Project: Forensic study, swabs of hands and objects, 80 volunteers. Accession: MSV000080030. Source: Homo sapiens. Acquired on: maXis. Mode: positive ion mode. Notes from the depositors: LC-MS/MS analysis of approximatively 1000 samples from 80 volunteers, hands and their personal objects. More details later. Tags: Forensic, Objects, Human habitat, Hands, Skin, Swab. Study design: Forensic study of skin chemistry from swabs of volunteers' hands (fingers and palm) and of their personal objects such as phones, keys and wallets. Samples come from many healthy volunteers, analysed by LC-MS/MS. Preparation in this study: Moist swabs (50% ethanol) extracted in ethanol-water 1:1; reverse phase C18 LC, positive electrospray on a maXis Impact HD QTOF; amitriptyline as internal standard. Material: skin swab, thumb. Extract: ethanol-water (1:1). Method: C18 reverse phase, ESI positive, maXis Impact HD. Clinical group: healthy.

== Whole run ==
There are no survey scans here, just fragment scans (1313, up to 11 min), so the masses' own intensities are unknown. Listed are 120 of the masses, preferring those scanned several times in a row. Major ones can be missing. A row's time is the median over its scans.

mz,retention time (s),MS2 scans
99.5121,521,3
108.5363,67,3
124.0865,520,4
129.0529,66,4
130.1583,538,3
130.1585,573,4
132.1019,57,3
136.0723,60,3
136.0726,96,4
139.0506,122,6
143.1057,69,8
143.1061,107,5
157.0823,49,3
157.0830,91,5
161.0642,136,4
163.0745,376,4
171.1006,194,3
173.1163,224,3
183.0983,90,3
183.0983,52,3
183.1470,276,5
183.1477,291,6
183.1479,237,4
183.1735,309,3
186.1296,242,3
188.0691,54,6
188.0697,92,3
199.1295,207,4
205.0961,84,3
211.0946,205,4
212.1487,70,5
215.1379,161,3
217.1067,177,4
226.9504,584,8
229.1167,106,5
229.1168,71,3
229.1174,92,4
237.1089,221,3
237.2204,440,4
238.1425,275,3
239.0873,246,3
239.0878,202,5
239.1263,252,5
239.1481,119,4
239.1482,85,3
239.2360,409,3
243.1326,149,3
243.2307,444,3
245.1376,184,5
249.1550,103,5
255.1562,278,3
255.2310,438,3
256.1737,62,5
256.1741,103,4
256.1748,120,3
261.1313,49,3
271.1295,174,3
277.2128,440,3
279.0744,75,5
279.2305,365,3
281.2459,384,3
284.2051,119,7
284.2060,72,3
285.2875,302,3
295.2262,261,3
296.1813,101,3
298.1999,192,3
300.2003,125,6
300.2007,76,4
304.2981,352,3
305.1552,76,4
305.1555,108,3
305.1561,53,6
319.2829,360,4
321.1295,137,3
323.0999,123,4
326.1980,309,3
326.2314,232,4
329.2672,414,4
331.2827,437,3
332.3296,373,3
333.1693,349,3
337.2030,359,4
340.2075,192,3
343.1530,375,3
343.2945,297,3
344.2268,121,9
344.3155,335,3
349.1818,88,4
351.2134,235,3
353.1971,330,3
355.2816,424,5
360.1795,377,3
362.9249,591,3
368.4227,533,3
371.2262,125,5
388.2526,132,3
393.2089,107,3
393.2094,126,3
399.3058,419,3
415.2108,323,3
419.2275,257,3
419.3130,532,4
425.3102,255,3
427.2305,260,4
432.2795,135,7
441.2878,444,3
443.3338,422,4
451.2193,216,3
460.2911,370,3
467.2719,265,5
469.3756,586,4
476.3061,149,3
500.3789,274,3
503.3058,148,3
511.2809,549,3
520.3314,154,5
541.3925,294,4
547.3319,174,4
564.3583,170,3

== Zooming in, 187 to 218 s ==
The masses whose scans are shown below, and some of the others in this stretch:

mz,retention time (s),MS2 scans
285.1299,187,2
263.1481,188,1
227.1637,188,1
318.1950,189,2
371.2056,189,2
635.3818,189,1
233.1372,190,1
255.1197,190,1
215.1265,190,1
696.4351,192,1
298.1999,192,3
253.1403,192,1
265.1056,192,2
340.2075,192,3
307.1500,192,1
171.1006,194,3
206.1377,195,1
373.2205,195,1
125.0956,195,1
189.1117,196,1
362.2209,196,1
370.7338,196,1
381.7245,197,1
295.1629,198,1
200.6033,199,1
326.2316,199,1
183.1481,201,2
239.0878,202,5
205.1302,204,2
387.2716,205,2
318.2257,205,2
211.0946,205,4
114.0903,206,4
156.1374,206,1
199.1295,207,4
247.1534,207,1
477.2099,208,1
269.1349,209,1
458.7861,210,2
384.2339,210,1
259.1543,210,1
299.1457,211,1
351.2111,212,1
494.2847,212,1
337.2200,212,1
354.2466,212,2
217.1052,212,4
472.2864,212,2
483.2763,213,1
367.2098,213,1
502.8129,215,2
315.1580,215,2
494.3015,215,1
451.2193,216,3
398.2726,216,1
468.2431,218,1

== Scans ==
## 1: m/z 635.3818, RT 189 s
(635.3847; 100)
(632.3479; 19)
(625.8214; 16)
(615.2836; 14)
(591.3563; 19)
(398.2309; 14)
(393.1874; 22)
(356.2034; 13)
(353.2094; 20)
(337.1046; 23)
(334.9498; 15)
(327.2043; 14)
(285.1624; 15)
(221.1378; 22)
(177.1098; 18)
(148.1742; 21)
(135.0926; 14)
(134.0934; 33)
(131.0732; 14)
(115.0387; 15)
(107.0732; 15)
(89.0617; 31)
Tentative composition C28H59O15+. A better scan would help confirm this.

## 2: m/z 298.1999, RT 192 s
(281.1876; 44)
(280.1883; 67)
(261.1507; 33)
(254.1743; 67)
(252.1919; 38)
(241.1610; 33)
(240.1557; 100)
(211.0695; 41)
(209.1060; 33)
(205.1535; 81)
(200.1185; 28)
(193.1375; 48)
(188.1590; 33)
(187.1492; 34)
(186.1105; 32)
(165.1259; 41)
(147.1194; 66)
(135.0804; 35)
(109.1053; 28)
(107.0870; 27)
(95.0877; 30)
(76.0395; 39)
Neutral losses: H2O to 280.1883. Low-mass fragments fit 76.0395 C2H6NO2+. No confident formula. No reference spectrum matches.

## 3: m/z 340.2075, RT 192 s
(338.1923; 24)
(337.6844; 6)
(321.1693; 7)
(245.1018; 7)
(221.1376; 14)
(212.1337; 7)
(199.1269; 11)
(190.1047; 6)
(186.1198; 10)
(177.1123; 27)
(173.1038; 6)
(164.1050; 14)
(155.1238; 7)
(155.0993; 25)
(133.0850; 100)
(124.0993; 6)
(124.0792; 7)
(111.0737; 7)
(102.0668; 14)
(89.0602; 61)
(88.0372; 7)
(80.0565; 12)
Low-mass fragments fit 89.0602 C4H9O2+. Possible markers: 89.0602 (polyethylene glycol unit). No confident formula. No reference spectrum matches.

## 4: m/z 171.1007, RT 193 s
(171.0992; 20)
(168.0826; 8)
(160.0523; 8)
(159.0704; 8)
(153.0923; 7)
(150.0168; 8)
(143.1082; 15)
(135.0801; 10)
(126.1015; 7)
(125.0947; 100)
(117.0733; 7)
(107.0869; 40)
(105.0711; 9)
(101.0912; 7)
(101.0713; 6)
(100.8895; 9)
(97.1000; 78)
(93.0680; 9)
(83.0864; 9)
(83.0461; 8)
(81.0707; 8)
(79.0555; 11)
Ion formula C9H15O3+; adduct and structure open. A better scan would help confirm this. Confidence 0.98.
Assigned peaks:
- 171.0992 = C9H15O3+ (precursor)
- 135.0801 = C9H11O+
- 125.0947 = C8H13O+
- 97.1000 = C7H13+
- 83.0864 = C6H11+
- 81.0707 = C6H9+

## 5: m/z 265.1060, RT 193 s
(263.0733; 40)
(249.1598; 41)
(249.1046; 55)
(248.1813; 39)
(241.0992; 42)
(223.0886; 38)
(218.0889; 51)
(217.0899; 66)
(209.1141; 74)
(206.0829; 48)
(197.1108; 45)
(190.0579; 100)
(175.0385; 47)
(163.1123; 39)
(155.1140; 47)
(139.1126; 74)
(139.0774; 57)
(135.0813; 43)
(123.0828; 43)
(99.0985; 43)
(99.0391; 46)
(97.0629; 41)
Tentative composition C14H17O5+. A better scan would help confirm this. Much of the strong signal is not assigned to this ion.

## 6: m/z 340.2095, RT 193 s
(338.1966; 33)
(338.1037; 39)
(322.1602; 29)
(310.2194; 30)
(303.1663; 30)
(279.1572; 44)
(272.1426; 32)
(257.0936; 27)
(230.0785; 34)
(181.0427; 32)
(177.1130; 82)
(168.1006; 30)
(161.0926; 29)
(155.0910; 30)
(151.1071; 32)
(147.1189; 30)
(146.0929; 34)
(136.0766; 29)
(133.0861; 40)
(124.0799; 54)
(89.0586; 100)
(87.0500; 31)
Low-mass fragments fit 151.1071 C5H15N2O3+, 133.0861 C6H13O3+, 89.0586 C4H9O2+. Possible markers: 133.0861 (polyethylene glycol unit), 89.0586 (polyethylene glycol unit). No confident formula. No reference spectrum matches.

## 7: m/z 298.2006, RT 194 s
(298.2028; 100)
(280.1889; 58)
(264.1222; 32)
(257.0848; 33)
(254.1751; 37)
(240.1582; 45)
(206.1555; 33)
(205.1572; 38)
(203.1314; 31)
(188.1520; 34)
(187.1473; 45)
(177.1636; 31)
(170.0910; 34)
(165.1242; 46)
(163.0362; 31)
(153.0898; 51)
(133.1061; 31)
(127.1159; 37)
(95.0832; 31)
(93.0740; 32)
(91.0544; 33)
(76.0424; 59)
Ion formula C16H28NO4+; adduct and structure open. Much of the strong signal is not assigned to this ion.

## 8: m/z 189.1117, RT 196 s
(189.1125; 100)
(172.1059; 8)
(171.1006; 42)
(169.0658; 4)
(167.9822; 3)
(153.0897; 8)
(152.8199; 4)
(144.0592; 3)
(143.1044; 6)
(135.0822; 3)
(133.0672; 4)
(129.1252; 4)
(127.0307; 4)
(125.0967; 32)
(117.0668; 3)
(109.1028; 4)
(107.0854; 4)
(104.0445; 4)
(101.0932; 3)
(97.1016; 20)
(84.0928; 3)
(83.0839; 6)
Tentatively Azelaic acid, O=C(O)CCCCCCCC(=O)O (C9H16O4, [M+H]+). Confidence 0.66.
Chance of each structure for C9H16O4 [M+H]+:
- Azelaic acid, O=C(O)CCCCCCCC(=O)O, p=0.66
- not listed, p=0.34
Assigned peaks:
- 189.1125 = C9H17O4+ (precursor)
- 171.1006 = C9H15O3+
- 153.0897 = C9H13O2+
- 125.0967 = C8H13O+
- 107.0854 = C8H11+
- 97.1016 = C7H13+

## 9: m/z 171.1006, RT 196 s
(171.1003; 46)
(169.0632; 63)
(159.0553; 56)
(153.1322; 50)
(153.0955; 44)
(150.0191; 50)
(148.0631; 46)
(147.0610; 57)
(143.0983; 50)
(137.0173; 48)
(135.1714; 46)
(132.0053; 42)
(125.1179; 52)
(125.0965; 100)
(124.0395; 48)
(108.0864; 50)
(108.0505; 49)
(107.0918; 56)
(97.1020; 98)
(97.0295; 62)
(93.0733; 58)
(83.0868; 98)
Appears at about the same time as scan 8, and together they fit one molecule, C9H16O4, as [M+H]+ there and [M+H-H2O]+ here. So this ion is probably C9H15O3+.

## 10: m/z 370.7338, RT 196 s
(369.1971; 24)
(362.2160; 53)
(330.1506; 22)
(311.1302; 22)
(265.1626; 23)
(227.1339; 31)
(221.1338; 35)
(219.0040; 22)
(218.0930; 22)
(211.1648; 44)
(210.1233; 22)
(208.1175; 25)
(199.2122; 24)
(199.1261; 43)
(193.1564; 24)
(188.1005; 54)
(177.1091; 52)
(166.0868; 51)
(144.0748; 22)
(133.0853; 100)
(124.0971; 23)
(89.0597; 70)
Low-mass fragments fit 166.0868 C9H12NO2+, 89.0597 C4H9O2+. Possible markers: 89.0597 (polyethylene glycol unit). No confident formula. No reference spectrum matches.

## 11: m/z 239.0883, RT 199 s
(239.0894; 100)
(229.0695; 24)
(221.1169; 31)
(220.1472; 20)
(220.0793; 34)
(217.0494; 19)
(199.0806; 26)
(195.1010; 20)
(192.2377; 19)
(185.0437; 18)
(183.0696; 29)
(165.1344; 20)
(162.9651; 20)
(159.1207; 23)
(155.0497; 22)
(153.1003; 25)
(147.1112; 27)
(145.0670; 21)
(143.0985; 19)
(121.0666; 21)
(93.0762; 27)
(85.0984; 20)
Tentative composition C10H16NaO5+. This ion alone may not settle the call. Much of the strong signal is not assigned to this ion.

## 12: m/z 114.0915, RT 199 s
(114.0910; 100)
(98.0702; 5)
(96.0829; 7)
Ion formula C6H12NO+; adduct and structure open. A better scan would help confirm this.

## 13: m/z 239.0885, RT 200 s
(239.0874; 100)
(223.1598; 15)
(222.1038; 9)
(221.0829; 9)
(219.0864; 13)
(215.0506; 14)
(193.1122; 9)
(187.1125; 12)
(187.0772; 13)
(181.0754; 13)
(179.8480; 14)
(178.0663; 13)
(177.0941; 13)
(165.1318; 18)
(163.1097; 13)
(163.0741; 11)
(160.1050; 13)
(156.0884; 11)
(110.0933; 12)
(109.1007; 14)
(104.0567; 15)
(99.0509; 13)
Tentative composition C10H16NaO5+. This ion alone may not settle the call. Much of the strong signal is not assigned to this ion.

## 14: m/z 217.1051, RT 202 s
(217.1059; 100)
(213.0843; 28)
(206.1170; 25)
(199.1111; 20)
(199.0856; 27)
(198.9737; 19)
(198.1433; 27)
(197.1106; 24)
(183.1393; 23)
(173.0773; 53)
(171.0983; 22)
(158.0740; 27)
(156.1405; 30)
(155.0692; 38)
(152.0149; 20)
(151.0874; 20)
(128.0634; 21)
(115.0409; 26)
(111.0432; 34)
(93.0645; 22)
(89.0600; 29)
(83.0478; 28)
Tentative composition C9H14N4NaO+. A better scan would help confirm this. Much of the strong signal is not assigned to this ion.

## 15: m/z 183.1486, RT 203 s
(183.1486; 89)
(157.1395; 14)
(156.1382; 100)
Ion formula C10H19N2O+; adduct and structure open. Confidence 0.97.
Assigned peaks:
- 183.1486 = C10H19N2O+ (precursor)
- 156.1382 = C9H18NO+

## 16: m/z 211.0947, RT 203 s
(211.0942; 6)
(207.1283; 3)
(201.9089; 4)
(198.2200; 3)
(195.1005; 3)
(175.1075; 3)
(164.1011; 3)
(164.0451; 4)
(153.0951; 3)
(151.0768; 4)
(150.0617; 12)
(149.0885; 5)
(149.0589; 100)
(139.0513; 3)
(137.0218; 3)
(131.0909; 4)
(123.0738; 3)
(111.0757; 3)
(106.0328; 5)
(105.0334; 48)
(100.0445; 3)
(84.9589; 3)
Likely formula C11H14O4 ([M+H]+, ion C11H15O4+). A better scan would help confirm this. Confidence 0.73.
Chance of each structure for C11H14O4 [M+H]+:
- 2-(2-Hydroxyethoxy)ethyl benzoate, O=C(OCCOCCO)c1ccccc1, p=0.32
- not listed, p=0.68
Assigned peaks:
- 211.0942 = C11H15O4+ (precursor)
- 149.0589 = C9H9O2+
- 105.0334 = C7H5O+

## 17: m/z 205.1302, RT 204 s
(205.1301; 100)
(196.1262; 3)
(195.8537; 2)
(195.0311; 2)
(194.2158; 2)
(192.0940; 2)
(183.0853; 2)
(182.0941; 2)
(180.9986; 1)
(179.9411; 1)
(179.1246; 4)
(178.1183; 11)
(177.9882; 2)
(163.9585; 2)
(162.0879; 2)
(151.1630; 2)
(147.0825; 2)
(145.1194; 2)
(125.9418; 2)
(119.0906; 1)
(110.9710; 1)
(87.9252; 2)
Ion formula C10H18N2NaO+; adduct and structure open. This ion alone may not settle the call.

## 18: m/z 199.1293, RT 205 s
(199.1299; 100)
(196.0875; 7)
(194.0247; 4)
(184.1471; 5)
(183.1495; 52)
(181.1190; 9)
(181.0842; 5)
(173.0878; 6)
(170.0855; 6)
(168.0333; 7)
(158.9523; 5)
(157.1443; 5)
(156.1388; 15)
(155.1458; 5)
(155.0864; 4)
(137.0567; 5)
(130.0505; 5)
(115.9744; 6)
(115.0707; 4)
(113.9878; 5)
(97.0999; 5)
Neutral losses: H2O to 181.1190. No confident formula. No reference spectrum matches.

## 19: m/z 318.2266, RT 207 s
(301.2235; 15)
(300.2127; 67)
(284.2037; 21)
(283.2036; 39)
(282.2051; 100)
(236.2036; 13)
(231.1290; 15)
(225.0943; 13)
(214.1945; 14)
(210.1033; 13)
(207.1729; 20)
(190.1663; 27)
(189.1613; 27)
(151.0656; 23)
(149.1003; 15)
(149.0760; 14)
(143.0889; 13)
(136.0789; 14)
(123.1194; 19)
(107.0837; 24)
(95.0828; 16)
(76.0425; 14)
Tentative composition C16H32NO5+. Much of the strong signal is not assigned to this ion.

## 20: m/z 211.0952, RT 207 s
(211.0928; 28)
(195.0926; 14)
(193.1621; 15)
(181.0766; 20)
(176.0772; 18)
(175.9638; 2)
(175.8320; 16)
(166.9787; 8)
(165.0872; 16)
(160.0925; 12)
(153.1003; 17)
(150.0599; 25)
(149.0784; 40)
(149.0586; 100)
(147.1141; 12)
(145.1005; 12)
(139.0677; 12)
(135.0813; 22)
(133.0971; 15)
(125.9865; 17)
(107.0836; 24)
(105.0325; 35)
Tentative composition C11H15O4+. Much of the strong signal is not assigned to this ion.

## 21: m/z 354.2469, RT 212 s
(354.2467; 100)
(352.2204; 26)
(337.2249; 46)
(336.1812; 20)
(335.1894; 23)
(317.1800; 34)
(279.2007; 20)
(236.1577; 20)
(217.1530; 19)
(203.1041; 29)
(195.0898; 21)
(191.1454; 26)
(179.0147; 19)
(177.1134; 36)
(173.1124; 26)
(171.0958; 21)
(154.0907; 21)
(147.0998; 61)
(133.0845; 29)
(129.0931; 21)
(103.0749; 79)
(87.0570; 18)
No confident formula. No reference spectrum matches.

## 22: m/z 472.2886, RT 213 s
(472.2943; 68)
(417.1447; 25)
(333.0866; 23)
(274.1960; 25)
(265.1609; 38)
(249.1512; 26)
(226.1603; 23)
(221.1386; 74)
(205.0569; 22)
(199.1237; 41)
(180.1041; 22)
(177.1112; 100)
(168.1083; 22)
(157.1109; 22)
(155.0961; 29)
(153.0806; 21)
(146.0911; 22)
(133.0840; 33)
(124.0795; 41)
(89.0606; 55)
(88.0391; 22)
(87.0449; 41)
Low-mass fragments fit 146.0911 C5H12N3O2+, 89.0606 C4H9O2+, 88.0391 C3H6NO2+, 87.0449 C4H7O2+. Possible markers: 89.0606 (polyethylene glycol unit). No confident formula. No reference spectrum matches.

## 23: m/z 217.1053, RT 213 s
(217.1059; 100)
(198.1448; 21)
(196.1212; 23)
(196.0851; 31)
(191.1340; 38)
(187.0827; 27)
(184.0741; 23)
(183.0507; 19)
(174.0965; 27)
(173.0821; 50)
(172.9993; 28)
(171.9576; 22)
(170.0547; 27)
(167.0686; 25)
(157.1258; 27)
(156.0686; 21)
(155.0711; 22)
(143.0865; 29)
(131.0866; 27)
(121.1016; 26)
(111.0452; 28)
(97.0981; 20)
No confident formula. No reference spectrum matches.

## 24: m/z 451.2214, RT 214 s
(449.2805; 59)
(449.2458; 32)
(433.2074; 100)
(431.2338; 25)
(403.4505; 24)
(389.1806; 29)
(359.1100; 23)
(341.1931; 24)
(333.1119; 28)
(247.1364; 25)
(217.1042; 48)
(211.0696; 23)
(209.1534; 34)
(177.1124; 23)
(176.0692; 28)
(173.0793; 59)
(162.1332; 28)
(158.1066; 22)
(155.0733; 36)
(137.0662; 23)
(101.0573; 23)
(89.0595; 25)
Tentative composition C26H31N2O5+.

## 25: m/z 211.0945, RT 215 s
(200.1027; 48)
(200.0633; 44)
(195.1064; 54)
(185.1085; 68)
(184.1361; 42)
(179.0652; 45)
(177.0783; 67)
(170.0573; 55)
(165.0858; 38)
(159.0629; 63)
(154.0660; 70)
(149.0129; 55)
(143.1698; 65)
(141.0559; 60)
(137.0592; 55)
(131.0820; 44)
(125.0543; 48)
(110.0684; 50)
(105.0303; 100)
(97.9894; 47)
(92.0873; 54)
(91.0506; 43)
Tentative composition C11H15O4+. A better scan would help confirm this. Much of the strong signal is not assigned to this ion.

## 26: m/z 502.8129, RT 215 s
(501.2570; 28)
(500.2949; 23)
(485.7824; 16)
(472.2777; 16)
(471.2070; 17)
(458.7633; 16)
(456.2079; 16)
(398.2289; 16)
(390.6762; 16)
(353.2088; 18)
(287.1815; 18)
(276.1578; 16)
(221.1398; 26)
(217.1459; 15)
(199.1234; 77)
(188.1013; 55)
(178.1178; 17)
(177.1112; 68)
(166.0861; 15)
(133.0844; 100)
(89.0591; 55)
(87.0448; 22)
Low-mass fragments fit 89.0591 C4H9O2+, 87.0448 C4H7O2+. Possible markers: 89.0591 (polyethylene glycol unit). No confident formula. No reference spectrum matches.

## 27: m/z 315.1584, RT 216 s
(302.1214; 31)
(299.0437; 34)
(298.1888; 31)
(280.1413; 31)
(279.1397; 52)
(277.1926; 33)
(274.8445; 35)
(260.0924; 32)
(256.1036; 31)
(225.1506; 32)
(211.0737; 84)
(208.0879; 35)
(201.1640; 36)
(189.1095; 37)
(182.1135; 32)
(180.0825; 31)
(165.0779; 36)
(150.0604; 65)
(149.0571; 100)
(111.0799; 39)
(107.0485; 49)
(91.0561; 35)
Likely formula C19H22O4 ([M+H]+, ion C19H23O4+). Much of the strong signal is not assigned to this ion.

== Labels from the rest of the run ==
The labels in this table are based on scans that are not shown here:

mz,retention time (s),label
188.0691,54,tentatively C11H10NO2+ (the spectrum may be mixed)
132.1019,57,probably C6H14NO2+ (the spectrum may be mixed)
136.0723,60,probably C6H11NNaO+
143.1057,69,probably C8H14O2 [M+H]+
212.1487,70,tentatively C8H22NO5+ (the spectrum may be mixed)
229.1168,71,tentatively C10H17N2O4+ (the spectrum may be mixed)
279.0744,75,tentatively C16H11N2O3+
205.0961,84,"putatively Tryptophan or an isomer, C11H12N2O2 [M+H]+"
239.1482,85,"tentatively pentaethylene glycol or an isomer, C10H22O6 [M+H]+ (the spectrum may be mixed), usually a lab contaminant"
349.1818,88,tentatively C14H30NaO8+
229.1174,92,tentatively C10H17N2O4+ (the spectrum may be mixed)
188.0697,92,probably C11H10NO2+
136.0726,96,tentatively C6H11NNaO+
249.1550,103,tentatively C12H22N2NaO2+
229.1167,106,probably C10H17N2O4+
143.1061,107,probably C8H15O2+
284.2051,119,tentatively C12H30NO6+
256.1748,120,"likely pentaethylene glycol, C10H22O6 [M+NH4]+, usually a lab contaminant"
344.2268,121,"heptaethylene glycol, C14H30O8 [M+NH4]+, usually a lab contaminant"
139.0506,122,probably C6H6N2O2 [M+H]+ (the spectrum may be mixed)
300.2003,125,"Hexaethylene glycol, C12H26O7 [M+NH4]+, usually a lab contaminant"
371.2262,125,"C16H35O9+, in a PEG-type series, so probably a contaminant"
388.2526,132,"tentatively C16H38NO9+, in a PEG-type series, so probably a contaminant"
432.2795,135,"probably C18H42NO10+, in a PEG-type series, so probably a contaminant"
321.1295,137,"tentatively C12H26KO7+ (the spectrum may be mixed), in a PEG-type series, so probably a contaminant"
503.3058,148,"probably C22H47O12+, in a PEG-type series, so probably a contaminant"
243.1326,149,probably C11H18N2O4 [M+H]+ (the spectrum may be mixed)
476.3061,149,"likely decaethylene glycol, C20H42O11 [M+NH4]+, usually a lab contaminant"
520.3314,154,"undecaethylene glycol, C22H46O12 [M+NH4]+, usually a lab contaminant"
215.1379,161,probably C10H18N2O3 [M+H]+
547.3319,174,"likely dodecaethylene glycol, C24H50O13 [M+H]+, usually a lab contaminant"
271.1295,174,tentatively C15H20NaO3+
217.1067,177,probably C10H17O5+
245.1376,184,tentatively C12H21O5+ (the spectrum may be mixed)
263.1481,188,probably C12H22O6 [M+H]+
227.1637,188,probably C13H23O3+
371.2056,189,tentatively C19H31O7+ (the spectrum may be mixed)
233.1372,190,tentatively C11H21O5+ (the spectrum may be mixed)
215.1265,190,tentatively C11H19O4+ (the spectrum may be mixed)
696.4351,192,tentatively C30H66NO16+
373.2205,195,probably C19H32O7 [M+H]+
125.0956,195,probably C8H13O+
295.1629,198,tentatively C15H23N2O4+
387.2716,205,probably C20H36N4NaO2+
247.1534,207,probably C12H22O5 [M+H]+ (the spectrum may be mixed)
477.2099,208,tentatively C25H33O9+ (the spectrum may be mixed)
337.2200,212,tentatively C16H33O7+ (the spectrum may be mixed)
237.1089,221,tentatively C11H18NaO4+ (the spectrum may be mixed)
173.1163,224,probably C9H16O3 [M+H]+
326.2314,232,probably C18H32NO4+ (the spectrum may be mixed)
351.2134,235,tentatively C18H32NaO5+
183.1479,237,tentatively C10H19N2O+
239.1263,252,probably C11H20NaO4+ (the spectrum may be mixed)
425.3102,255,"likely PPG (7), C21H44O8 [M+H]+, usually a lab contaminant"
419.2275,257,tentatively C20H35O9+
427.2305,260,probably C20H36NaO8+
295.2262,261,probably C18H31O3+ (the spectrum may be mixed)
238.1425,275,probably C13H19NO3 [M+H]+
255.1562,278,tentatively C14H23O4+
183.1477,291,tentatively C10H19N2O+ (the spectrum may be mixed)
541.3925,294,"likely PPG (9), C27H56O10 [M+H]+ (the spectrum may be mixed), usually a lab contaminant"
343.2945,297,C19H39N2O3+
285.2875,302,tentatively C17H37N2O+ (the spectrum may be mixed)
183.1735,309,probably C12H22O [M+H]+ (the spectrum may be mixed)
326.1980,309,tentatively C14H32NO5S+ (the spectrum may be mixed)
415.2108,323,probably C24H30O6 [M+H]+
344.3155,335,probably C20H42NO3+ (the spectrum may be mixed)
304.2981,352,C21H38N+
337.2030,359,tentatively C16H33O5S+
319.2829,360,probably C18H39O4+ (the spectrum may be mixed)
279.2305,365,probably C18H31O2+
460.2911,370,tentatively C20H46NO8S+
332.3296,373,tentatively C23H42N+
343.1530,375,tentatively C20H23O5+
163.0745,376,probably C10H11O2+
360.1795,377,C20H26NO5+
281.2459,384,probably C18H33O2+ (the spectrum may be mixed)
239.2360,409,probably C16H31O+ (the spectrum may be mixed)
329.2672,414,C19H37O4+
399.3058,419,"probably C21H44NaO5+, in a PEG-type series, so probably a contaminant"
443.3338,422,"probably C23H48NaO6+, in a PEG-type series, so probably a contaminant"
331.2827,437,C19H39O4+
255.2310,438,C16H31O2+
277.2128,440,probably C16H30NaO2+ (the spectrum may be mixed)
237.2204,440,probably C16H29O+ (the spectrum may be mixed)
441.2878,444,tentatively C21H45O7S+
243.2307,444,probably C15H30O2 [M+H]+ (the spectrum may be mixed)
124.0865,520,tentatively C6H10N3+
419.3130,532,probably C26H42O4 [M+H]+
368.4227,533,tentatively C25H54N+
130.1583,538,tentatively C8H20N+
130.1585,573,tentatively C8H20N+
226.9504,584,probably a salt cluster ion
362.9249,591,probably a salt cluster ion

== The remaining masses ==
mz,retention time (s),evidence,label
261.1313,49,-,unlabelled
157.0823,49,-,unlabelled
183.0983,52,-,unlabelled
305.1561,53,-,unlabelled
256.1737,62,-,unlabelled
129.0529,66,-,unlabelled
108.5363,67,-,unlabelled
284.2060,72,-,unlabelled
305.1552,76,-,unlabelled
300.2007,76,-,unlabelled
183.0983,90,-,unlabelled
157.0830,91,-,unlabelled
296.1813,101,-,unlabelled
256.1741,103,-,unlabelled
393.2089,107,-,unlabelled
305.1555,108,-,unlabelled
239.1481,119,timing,"probably [M+H]+ of the molecule that gives 256.1748 (likely pentaethylene glycol), usually a lab contaminant"
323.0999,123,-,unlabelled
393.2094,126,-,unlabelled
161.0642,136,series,"likely an ethoxylated polymer, in a series with steps of C2H4O"
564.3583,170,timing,"probably [M+NH4]+ of the molecule that gives 547.3319 (likely dodecaethylene glycol), usually a lab contaminant"
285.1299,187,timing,probably [M+Na]+ of the molecule that gives 263.1481 (C12H22O6)
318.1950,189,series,"likely an ethoxylated polymer, in a series with steps of C2H4O"
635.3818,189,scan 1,tentatively C28H59O15+
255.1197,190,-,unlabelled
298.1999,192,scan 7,probably C16H28NO4+ (the spectrum may be mixed)
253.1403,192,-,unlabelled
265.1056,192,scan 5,tentatively C14H17O5+ (the spectrum may be mixed)
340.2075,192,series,"likely an ethoxylated polymer, in a series with steps of C2H4O"
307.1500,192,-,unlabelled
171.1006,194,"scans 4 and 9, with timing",probably [M+H-H2O]+ of the molecule that gives 189.1117 (tentatively Azelaic acid)
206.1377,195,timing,probably [M+NH4]+ of the molecule that gives 189.1117 (tentatively Azelaic acid)
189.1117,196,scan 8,"tentatively Azelaic acid, C9H16O4 [M+H]+"
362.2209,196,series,"likely an ethoxylated polymer, in a series with steps of C2H4O"
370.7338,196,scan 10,unlabelled
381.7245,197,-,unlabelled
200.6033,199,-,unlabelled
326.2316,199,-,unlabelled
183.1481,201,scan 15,C10H19N2O+
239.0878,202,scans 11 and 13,tentatively C10H16NaO5+ (the spectrum may be mixed)
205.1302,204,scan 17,probably C10H18N2NaO+
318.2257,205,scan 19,tentatively C16H32NO5+ (the spectrum may be mixed)
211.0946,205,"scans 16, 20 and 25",probably C11H14O4 [M+H]+
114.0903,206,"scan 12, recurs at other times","probably C6H12NO+ (perhaps background, or a peak's tail)"
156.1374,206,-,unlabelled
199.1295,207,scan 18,unlabelled
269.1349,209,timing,probably [M+Na]+ of the molecule that gives 247.1534 (C12H22O5)
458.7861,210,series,"likely an ethoxylated polymer, in a series with steps of C2H4O"
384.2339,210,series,"likely an ethoxylated polymer, in a series with steps of C2H4O"
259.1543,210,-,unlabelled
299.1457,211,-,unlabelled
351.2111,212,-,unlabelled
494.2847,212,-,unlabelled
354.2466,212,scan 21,unlabelled
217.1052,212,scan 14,tentatively C9H14N4NaO+ (the spectrum may be mixed)
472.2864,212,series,"likely an ethoxylated polymer, in a series with steps of C2H4O"
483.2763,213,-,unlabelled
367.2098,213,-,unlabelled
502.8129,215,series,"likely an ethoxylated polymer, in a series with steps of C2H4O"
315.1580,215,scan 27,probably C19H22O4 [M+H]+ (the spectrum may be mixed)
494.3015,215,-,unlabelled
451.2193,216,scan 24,tentatively C26H31N2O5+
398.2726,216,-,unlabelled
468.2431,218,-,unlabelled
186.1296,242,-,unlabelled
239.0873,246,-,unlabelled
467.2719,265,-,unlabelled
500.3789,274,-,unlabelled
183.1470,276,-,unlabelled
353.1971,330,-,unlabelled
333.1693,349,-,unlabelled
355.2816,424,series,"likely an ethoxylated polymer, in a series with steps of C2H4O"
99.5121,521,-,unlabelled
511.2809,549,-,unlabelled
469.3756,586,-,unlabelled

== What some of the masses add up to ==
- At 120 s, 2 masses probably come from one molecule, likely pentaethylene glycol (C10H22O6), usually a lab contaminant: 256.1748 [M+NH4]+ and 239.1481 [M+H]+.
- At 174 s, 2 masses probably come from one molecule, likely dodecaethylene glycol (C24H50O13), usually a lab contaminant: 547.3319 [M+H]+ and 564.3583 [M+NH4]+.
- At 188 s, 2 masses probably come from one molecule, C12H22O6: 263.1481 [M+H]+ and 285.1299 [M+Na]+.
- At 196 s, 3 masses probably come from one molecule, tentatively Azelaic acid (C9H16O4): 189.1117 [M+H]+, 206.1377 [M+NH4]+ and 171.1006 [M+H-H2O]+.
- At 207 s, 2 masses probably come from one molecule, C12H22O5: 247.1534 [M+H]+ and 269.1349 [M+Na]+.